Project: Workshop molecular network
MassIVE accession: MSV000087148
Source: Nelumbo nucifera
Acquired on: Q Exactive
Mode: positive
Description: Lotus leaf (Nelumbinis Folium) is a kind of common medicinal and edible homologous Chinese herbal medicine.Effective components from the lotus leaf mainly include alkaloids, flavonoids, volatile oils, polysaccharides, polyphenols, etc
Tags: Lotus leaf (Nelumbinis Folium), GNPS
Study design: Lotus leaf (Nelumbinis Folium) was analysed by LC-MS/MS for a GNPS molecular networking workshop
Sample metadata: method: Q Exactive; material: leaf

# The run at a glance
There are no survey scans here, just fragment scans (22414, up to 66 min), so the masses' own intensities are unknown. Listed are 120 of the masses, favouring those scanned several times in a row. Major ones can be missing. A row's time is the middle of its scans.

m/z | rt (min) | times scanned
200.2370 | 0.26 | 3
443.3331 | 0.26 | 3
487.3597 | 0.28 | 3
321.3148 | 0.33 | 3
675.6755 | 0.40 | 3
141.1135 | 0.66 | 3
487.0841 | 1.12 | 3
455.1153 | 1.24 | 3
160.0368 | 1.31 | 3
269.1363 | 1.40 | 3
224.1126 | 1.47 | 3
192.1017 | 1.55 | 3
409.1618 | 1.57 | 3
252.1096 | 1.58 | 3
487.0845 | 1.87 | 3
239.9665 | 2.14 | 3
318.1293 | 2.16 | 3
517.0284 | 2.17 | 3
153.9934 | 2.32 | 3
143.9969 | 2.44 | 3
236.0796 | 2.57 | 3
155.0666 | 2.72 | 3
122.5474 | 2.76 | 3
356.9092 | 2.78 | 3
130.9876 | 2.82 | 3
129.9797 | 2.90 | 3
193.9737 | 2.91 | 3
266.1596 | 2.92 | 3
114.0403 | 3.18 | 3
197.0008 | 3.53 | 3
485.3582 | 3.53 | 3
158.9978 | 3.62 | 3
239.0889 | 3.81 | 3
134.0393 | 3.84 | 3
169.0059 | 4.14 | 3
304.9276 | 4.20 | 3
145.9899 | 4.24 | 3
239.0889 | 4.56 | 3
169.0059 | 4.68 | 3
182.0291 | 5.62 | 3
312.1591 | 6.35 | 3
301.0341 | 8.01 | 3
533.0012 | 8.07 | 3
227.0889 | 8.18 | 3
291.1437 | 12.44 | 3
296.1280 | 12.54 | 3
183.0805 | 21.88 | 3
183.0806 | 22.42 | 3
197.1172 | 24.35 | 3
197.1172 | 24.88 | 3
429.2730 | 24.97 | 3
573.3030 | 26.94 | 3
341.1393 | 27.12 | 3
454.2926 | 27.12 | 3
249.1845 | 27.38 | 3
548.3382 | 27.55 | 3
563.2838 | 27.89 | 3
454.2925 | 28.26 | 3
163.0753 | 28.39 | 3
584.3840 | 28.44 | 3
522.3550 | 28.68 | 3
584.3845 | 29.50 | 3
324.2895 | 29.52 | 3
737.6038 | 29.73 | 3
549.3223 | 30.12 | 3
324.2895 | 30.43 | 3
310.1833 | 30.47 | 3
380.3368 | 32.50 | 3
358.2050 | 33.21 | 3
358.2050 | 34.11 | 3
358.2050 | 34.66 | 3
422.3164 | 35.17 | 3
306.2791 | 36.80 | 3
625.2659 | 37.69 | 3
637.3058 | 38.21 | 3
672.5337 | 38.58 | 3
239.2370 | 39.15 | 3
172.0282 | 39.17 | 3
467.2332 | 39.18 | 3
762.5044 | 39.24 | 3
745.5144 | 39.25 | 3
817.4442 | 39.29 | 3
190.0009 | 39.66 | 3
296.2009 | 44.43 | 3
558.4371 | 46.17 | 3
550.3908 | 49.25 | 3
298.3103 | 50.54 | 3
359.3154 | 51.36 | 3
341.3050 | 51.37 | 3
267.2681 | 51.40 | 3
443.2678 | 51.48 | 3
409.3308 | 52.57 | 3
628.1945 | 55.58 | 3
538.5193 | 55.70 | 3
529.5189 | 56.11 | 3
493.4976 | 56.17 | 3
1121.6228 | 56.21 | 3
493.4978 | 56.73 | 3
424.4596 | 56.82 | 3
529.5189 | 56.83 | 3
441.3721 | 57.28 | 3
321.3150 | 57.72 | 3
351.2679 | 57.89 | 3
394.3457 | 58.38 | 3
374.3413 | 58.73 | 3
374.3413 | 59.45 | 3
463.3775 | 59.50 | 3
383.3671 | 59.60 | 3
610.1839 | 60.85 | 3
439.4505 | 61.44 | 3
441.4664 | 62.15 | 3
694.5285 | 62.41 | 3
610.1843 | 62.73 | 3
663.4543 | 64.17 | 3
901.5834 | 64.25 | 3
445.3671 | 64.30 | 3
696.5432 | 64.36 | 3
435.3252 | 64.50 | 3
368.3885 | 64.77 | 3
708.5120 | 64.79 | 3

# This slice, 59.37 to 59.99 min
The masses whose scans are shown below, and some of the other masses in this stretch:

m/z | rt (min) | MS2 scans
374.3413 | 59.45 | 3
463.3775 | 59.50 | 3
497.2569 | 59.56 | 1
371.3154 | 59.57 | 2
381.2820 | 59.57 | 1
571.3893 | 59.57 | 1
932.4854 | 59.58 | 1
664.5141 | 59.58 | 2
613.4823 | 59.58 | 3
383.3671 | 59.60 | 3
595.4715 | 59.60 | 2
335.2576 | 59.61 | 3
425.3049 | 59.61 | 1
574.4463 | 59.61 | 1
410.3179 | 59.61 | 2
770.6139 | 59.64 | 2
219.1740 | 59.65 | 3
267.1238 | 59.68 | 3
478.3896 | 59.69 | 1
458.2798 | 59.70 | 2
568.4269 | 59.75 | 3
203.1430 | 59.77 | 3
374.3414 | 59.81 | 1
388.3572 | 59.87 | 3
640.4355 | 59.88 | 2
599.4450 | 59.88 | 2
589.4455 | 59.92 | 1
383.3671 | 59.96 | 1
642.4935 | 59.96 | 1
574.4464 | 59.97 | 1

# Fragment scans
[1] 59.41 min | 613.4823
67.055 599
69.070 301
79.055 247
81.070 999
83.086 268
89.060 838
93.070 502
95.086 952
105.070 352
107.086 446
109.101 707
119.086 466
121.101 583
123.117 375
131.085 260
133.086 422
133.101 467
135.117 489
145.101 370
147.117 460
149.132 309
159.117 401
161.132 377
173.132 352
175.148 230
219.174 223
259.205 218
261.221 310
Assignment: Ion formula probably C39H65O5+.
Assigned peaks:
- m/z 67.055 C5H7+
- m/z 69.070 C5H9+
- m/z 79.055 C6H7+
- m/z 81.070 C6H9+
- m/z 83.086 C6H11+
- m/z 93.070 C7H9+
- m/z 95.086 C7H11+
- m/z 105.070 C8H9+
- m/z 107.086 C8H11+
- m/z 109.101 C8H13+
- m/z 119.086 C9H11+
- m/z 121.101 C9H13+
- m/z 123.117 C9H15+
- m/z 131.085 C10H11+
- m/z 133.101 C10H13+
- m/z 135.117 C10H15+
- m/z 145.101 C11H13+
- m/z 147.117 C11H15+
- m/z 149.132 C11H17+
- m/z 159.117 C12H15+
- m/z 161.132 C12H17+
- m/z 173.132 C13H17+
- m/z 175.148 C13H19+
- m/z 219.174 C15H23O+
- m/z 259.205 C18H27O+
- m/z 261.221 C18H29O+

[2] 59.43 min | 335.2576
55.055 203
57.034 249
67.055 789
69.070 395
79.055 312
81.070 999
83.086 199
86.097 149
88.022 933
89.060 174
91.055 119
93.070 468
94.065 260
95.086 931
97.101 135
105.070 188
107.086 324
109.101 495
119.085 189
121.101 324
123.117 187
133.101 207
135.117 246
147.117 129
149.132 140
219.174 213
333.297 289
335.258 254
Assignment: Small ions: 149.132 C11H17+, 147.117 C11H15+, 135.117 C10H15+, 133.101 C10H13+, 123.117 C9H15+, 121.101 C9H13+, 119.085 C9H11+, 109.101 C8H13+, 107.086 C8H11+, 105.070 C8H9+, 97.101 C7H13+, 95.086 C7H11+, 94.065 C6H8N+, 93.070 C7H9+, 91.055 C7H7+, 89.060 C4H9O2+, 86.097 C5H12N+, 83.086 C6H11+, 81.070 C6H9+, 79.055 C6H7+, 69.070 C5H9+.

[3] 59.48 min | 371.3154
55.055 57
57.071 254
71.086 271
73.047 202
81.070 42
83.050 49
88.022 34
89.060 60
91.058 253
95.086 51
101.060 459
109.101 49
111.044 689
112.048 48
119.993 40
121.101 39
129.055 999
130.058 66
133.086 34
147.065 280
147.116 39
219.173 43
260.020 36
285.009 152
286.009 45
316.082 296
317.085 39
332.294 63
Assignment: The ion is C22H43O4+. Confidence 1.00.
Assigned peaks:
- m/z 55.055 C4H7+
- m/z 57.071 C4H9+
- m/z 71.086 C5H11+
- m/z 81.070 C6H9+
- m/z 83.050 C5H7O+
- m/z 95.086 C7H11+
- m/z 101.060 C5H9O2+
- m/z 109.101 C8H13+
- m/z 111.044 C6H7O2+
- m/z 129.055 C6H9O3+
- m/z 147.065 C6H11O4+

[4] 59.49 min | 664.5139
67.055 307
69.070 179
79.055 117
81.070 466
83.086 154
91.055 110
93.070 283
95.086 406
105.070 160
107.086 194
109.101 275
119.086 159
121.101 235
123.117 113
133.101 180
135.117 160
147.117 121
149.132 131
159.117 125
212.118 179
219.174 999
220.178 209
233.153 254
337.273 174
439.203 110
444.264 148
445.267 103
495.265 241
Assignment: Ion formula probably C39H70NO7+. Confidence 0.52.
Assigned peaks:
- m/z 67.055 C5H7+
- m/z 69.070 C5H9+
- m/z 79.055 C6H7+
- m/z 81.070 C6H9+
- m/z 83.086 C6H11+
- m/z 91.055 C7H7+
- m/z 93.070 C7H9+
- m/z 95.086 C7H11+
- m/z 105.070 C8H9+
- m/z 107.086 C8H11+
- m/z 109.101 C8H13+
- m/z 119.086 C9H11+
- m/z 121.101 C9H13+
- m/z 123.117 C9H15+
- m/z 133.101 C10H13+
- m/z 135.117 C10H15+
- m/z 147.117 C11H15+
- m/z 149.132 C11H17+
- m/z 159.117 C12H15+
- m/z 219.174 C15H23O+
- m/z 233.153 C15H21O2+
- m/z 337.273 C21H37O3+

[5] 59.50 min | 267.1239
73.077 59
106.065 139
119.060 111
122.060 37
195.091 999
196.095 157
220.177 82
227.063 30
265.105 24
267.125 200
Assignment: Formula only (level 4): C15H14N4O, [M+H]+.
Assigned peaks:
- m/z 73.077 C3H9N2+
- m/z 106.065 C7H8N+
- m/z 119.060 C7H7N2+
- m/z 195.091 C13H11N2+ (C2H4N2O lost)
- m/z 267.125 C15H15N4O+ (precursor)

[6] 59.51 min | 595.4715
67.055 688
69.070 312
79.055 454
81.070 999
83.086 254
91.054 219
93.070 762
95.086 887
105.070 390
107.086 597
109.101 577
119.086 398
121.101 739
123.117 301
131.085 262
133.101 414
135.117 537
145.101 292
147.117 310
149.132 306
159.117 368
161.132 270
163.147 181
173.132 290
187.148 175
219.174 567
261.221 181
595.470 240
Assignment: The ion is C39H63O4+. Confidence 1.00. Likely class: Glycerolipids.
Assigned peaks:
- m/z 67.055 C5H7+
- m/z 69.070 C5H9+
- m/z 79.055 C6H7+
- m/z 81.070 C6H9+
- m/z 83.086 C6H11+
- m/z 91.054 C7H7+
- m/z 93.070 C7H9+
- m/z 95.086 C7H11+
- m/z 105.070 C8H9+
- m/z 107.086 C8H11+
- m/z 109.101 C8H13+
- m/z 119.086 C9H11+
- m/z 121.101 C9H13+
- m/z 123.117 C9H15+
- m/z 131.085 C10H11+
- m/z 133.101 C10H13+
- m/z 135.117 C10H15+
- m/z 145.101 C11H13+
- m/z 147.117 C11H15+
- m/z 149.132 C11H17+
- m/z 159.117 C12H15+
- m/z 161.132 C12H17+
- m/z 163.147 C12H19+
- m/z 173.132 C13H17+
- m/z 187.148 C14H19+
- m/z 219.174 C15H23O+
- m/z 261.221 C18H29O+
- m/z 595.470 C39H63O4+ (precursor)

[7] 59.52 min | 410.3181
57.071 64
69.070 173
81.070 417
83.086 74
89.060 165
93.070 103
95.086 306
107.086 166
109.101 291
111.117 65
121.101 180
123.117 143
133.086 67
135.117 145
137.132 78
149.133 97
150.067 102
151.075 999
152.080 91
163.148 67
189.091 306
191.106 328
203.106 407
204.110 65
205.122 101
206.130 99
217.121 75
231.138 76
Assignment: Precursor ion composition C28H42O2+; no structure assigned.
Assigned peaks:
- m/z 57.071 C4H9+
- m/z 69.070 C5H9+
- m/z 81.070 C6H9+
- m/z 83.086 C6H11+
- m/z 93.070 C7H9+
- m/z 95.086 C7H11+
- m/z 107.086 C8H11+
- m/z 109.101 C8H13+
- m/z 111.117 C8H15+
- m/z 121.101 C9H13+
- m/z 123.117 C9H15+
- m/z 135.117 C10H15+
- m/z 137.132 C10H17+
- m/z 149.133 C11H17+
- m/z 150.067 C9H10O2+•
- m/z 151.075 C9H11O2+
- m/z 163.148 C12H19+
- m/z 189.091 C12H13O2+
- m/z 191.106 C12H15O2+
- m/z 203.106 C13H15O2+
- m/z 205.122 C13H17O2+
- m/z 231.138 C15H19O2+

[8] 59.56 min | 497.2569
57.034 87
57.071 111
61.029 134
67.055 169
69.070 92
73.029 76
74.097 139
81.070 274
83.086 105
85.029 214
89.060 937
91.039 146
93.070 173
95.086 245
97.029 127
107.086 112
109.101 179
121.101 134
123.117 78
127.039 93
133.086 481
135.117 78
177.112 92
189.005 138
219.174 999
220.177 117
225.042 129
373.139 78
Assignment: Small ions: 135.117 C10H15+, 133.086 C6H13O3+, 127.039 C6H7O3+, 123.117 C9H15+, 121.101 C9H13+, 109.101 C8H13+, 107.086 C8H11+, 97.029 C5H5O2+, 95.086 C7H11+, 93.070 C7H9+, 91.039 C3H7O3+, 89.060 C4H9O2+, 85.029 C4H5O2+, 83.086 C6H11+, 81.070 C6H9+, 74.097 C4H12N+.

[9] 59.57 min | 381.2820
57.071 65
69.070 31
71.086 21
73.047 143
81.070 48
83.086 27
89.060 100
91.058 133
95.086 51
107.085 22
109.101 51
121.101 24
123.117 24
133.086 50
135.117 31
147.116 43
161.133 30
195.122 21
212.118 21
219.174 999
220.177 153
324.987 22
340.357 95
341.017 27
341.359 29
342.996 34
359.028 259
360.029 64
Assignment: Small ions: 133.086 C6H13O3+, 109.101 C8H13+, 95.086 C7H11+, 89.060 C4H9O2+.

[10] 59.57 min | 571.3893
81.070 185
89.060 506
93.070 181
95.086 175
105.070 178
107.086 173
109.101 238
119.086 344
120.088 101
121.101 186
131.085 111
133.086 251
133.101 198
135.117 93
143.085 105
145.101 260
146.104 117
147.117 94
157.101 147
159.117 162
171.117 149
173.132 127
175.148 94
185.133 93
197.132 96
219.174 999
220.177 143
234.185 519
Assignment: Small ions: 173.132 C13H17+, 171.117 C13H15+, 159.117 C12H15+, 157.101 C12H13+, 147.117 C11H15+, 145.101 C11H13+, 143.085 C11H11+, 135.117 C10H15+, 133.101 C10H13+, 133.086 C6H13O3+, 131.085 C10H11+, 121.101 C9H13+, 119.086 C9H11+, 109.101 C8H13+, 107.086 C8H11+, 105.070 C8H9+, 95.086 C7H11+, 93.070 C7H9+, 89.060 C4H9O2+, 81.070 C6H9+.

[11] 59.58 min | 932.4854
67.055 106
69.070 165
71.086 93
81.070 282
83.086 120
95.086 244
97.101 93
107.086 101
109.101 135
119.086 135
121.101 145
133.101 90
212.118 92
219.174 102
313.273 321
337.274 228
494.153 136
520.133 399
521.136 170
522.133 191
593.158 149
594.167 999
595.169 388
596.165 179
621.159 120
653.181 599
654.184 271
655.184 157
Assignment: Ion formula probably C45H74NO19+. Confidence 0.62.
Assigned peaks:
- m/z 67.055 C5H7+
- m/z 69.070 C5H9+
- m/z 71.086 C5H11+
- m/z 81.070 C6H9+
- m/z 83.086 C6H11+
- m/z 95.086 C7H11+
- m/z 97.101 C7H13+
- m/z 107.086 C8H11+
- m/z 109.101 C8H13+
- m/z 119.086 C9H11+
- m/z 121.101 C9H13+
- m/z 133.101 C10H13+
- m/z 219.174 C15H23O+
- m/z 337.274 C21H37O3+
- m/z 494.153 C34H22O4+•
- m/z 593.158 C23H31NO17+•
- m/z 594.167 C23H32NO17+
- m/z 653.181 C25H35NO19+•

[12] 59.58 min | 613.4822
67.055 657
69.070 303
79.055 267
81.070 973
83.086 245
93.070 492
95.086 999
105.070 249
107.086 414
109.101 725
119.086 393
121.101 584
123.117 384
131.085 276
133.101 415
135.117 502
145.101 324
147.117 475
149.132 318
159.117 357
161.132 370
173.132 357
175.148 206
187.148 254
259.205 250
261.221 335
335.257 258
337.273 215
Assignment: C39H65O5+; most likely C39H64O5 as [M+H]+. No structure assigned. Confidence 0.96. Likely class: Glycerolipids.
Assigned peaks:
- m/z 67.055 C5H7+
- m/z 69.070 C5H9+
- m/z 79.055 C6H7+
- m/z 81.070 C6H9+
- m/z 83.086 C6H11+
- m/z 93.070 C7H9+
- m/z 95.086 C7H11+
- m/z 105.070 C8H9+
- m/z 107.086 C8H11+
- m/z 109.101 C8H13+
- m/z 119.086 C9H11+
- m/z 121.101 C9H13+
- m/z 123.117 C9H15+
- m/z 131.085 C10H11+
- m/z 133.101 C10H13+
- m/z 135.117 C10H15+
- m/z 145.101 C11H13+
- m/z 147.117 C11H15+
- m/z 149.132 C11H17+
- m/z 159.117 C12H15+
- m/z 161.132 C12H17+
- m/z 173.132 C13H17+
- m/z 175.148 C13H19+
- m/z 187.148 C14H19+
- m/z 259.205 C18H27O+
- m/z 261.221 C18H29O+

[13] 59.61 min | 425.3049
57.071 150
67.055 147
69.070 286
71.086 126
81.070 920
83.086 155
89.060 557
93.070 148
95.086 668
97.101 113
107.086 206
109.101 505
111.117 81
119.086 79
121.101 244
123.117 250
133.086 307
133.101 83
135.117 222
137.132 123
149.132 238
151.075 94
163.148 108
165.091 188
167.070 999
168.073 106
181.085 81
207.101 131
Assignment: C28H41O3+; most likely C28H40O3 as [M+H]+. No structure assigned. Confidence 0.90. Likely class: Prenol lipids.
Structure candidates for C28H40O3 [M+H]+, most likely first:
- COC1=CC(=O)C(C)=C(CC=C(C)CCC=C(C)CCC=C(C)CCC=C(C)C)C1=O, p=45%
- COC1=CC(=O)C(CC=C(C)CCC=C(C)CCC=C(C)CCC=C(C)C)=C(C)C1=O (in silico), p=3%
- something else, p=52%
Assigned peaks:
- m/z 57.071 C4H9+
- m/z 67.055 C5H7+
- m/z 69.070 C5H9+
- m/z 71.086 C5H11+
- m/z 81.070 C6H9+
- m/z 83.086 C6H11+
- m/z 93.070 C7H9+
- m/z 95.086 C7H11+
- m/z 97.101 C7H13+
- m/z 107.086 C8H11+
- m/z 109.101 C8H13+
- m/z 111.117 C8H15+
- m/z 119.086 C9H11+
- m/z 121.101 C9H13+
- m/z 123.117 C9H15+
- m/z 133.101 C10H13+
- m/z 135.117 C10H15+
- m/z 137.132 C10H17+
- m/z 149.132 C11H17+
- m/z 151.075 C9H11O2+
- m/z 163.148 C12H19+
- m/z 165.091 C10H13O2+
- m/z 167.070 C9H11O3+
- m/z 207.101 C12H15O3+

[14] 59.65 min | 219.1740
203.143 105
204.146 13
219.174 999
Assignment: C15H23O+; most likely C15H22O as [M+H]+. No structure assigned. This scan alone may not settle the call. Confidence 0.73.
Structure candidates for C15H22O [M+H]+, most likely first:
- 2,2,3,4,5,6,7-heptamethyl-4H-1-benzofuran, CC1=C2OC(C)(C)C(C)=C2C(C)C(C)=C1C, p=7%
- CC(C)C1=CC(C)(C)CC2C1=CC(=O)C2C (in silico), p=6%
- something else, p=87%
Assigned peaks:
- m/z 203.143 C14H19O+ (CH4 lost)
- m/z 219.174 C15H23O+ (precursor)

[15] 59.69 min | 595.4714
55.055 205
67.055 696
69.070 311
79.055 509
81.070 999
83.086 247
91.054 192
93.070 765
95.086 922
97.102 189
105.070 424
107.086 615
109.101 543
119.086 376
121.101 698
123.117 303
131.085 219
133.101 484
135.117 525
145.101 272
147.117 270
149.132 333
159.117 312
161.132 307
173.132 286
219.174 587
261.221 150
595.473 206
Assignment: The ion is C39H63O4+. Confidence 1.00. Likely class: Glycerolipids.
Assigned peaks:
- m/z 55.055 C4H7+
- m/z 67.055 C5H7+
- m/z 69.070 C5H9+
- m/z 79.055 C6H7+
- m/z 81.070 C6H9+
- m/z 83.086 C6H11+
- m/z 91.054 C7H7+
- m/z 93.070 C7H9+
- m/z 95.086 C7H11+
- m/z 97.102 C7H13+
- m/z 105.070 C8H9+
- m/z 107.086 C8H11+
- m/z 109.101 C8H13+
- m/z 119.086 C9H11+
- m/z 121.101 C9H13+
- m/z 123.117 C9H15+
- m/z 131.085 C10H11+
- m/z 133.101 C10H13+
- m/z 135.117 C10H15+
- m/z 145.101 C11H13+
- m/z 147.117 C11H15+
- m/z 149.132 C11H17+
- m/z 159.117 C12H15+
- m/z 161.132 C12H17+
- m/z 173.132 C13H17+
- m/z 219.174 C15H23O+
- m/z 261.221 C18H29O+
- m/z 595.473 C39H63O4+ (precursor)

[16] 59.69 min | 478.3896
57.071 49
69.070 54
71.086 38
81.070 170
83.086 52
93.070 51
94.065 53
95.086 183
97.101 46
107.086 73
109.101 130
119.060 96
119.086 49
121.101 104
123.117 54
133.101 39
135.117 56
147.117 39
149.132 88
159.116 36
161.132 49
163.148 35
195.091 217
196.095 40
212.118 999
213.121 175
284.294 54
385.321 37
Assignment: Small ions: 149.132 C11H17+, 135.117 C10H15+, 123.117 C9H15+, 121.101 C9H13+, 119.060 C7H7N2+, 109.101 C8H13+, 107.086 C8H11+, 95.086 C7H11+, 94.065 C6H8N+, 93.070 C7H9+, 83.086 C6H11+, 81.070 C6H9+.

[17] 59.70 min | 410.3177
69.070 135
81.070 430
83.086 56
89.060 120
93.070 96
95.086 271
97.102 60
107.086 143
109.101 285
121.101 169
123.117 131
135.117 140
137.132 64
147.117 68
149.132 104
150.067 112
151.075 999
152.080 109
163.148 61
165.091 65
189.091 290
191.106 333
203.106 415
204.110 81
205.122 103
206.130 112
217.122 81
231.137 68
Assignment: Small ions: 163.148 C12H19+, 149.132 C11H17+, 147.117 C11H15+, 137.132 C10H17+, 135.117 C10H15+, 123.117 C9H15+, 121.101 C9H13+, 109.101 C8H13+, 107.086 C8H11+, 97.102 C7H13+, 95.086 C7H11+, 93.070 C7H9+, 89.060 C4H9O2+, 83.086 C6H11+, 81.070 C6H9+.

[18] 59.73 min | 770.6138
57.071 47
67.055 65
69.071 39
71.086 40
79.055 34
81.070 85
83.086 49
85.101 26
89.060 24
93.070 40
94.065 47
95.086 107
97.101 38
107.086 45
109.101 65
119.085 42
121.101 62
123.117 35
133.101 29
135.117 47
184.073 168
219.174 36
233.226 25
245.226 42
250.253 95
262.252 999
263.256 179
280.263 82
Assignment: C44H84NO9+; most likely C44H83NO9 as [M+H]+. No structure assigned. Confidence 0.85.
Assigned peaks:
- m/z 57.071 C4H9+
- m/z 67.055 C5H7+
- m/z 71.086 C5H11+
- m/z 81.070 C6H9+
- m/z 83.086 C6H11+
- m/z 93.070 C7H9+
- m/z 94.065 C6H8N+
- m/z 95.086 C7H11+
- m/z 107.086 C8H11+
- m/z 109.101 C8H13+
- m/z 119.085 C9H11+
- m/z 121.101 C9H13+
- m/z 135.117 C10H15+
- m/z 245.226 C18H29+
- m/z 250.253 C17H32N+
- m/z 262.252 C18H32N+
- m/z 280.263 C18H34NO+

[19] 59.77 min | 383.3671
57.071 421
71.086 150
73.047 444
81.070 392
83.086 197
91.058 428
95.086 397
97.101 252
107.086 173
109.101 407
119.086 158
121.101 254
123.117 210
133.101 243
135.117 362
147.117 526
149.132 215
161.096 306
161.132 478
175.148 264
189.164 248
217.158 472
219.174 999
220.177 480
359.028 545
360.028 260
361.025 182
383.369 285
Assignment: Ion formula probably C28H47+. Confidence 0.86.
Structure candidates for C28H48O [M+H-H2O]+, most likely first:
- Campesterol, CC(C)C(C)CCC(C)C1CCC2C3CC=C4CC(O)CCC4(C)C3CCC12C, p=14%
- something else, p=86%
Assigned peaks:
- m/z 57.071 C4H9+
- m/z 71.086 C5H11+
- m/z 81.070 C6H9+
- m/z 83.086 C6H11+
- m/z 95.086 C7H11+
- m/z 97.101 C7H13+
- m/z 107.086 C8H11+
- m/z 109.101 C8H13+
- m/z 119.086 C9H11+
- m/z 121.101 C9H13+
- m/z 123.117 C9H15+
- m/z 133.101 C10H13+
- m/z 135.117 C10H15+
- m/z 147.117 C11H15+
- m/z 149.132 C11H17+
- m/z 161.132 C12H17+
- m/z 175.148 C13H19+
- m/z 189.164 C14H21+
- m/z 383.369 C28H47+ (precursor)

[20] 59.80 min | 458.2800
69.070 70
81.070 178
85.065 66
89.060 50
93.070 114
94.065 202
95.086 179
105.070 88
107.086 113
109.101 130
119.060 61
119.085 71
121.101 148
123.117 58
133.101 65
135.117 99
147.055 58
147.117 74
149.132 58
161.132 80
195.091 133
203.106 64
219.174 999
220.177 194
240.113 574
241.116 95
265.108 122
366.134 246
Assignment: Small ions: 147.117 C11H15+, 147.055 C8H7N2O+, 135.117 C10H15+, 133.101 C10H13+, 123.117 C9H15+, 121.101 C9H13+, 119.085 C9H11+, 119.060 C7H7N2+, 109.101 C8H13+, 107.086 C8H11+, 105.070 C8H9+, 95.086 C7H11+, 94.065 C6H8N+, 93.070 C7H9+, 89.060 C4H9O2+, 85.065 C5H9O+, 81.070 C6H9+.

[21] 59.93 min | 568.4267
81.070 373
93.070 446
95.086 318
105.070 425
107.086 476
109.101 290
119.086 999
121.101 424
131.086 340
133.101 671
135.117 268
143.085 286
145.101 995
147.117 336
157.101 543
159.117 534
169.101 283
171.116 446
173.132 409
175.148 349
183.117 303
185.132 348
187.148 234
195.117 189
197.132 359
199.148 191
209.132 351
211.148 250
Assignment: Small ions: 173.132 C13H17+, 169.101 C13H13+, 159.117 C12H15+, 157.101 C12H13+, 147.117 C11H15+, 145.101 C11H13+, 143.085 C11H11+, 135.117 C10H15+, 133.101 C10H13+, 131.086 C10H11+, 121.101 C9H13+, 119.086 C9H11+, 109.101 C8H13+, 107.086 C8H11+, 105.070 C8H9+, 95.086 C7H11+, 93.070 C7H9+, 81.070 C6H9+.

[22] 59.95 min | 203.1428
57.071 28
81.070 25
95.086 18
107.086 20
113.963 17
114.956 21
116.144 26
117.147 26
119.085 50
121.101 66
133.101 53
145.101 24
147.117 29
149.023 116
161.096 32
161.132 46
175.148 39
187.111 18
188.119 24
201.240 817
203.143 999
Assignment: Ion formula probably C14H19O+.

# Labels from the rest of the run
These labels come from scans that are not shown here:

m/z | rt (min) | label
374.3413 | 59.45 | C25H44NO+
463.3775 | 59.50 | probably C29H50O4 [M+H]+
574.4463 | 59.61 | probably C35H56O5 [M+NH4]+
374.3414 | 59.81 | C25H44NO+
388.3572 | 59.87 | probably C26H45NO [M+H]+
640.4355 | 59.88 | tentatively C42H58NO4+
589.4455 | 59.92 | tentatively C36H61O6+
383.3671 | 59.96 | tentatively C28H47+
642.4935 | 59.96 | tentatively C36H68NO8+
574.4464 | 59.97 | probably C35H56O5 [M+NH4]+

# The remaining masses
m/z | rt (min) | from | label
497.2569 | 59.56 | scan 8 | unassigned
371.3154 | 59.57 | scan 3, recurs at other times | C22H43O4+ (perhaps background, or a peak's tail)
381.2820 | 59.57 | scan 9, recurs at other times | unassigned (perhaps background, or a peak's tail)
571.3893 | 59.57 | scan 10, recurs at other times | unassigned (perhaps background, or a peak's tail)
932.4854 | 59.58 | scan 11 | tentatively C45H74NO19+
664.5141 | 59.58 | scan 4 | tentatively C39H70NO7+
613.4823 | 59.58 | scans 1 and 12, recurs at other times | probably C39H64O5 [M+H]+ (perhaps background, or a peak's tail)
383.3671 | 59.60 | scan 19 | tentatively C28H47+
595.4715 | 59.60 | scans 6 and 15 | C39H63O4+
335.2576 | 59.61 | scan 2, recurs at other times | unassigned (perhaps background, or a peak's tail)
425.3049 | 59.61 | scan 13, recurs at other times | probably C28H40O3 [M+H]+ (perhaps background, or a peak's tail)
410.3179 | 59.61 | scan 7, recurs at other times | C28H42O2+ (perhaps background, or a peak's tail)
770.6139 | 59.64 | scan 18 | probably C44H83NO9 [M+H]+
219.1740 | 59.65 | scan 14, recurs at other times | probably C15H22O [M+H]+ (perhaps background, or a peak's tail)
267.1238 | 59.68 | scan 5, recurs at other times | probably C15H14N4O [M+H]+ (perhaps background, or a peak's tail)
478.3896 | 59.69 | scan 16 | unassigned
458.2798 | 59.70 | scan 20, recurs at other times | unassigned (perhaps background, or a peak's tail)
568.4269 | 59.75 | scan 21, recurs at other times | unassigned (perhaps background, or a peak's tail)
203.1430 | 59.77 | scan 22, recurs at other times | tentatively C14H19O+ (perhaps background, or a peak's tail)
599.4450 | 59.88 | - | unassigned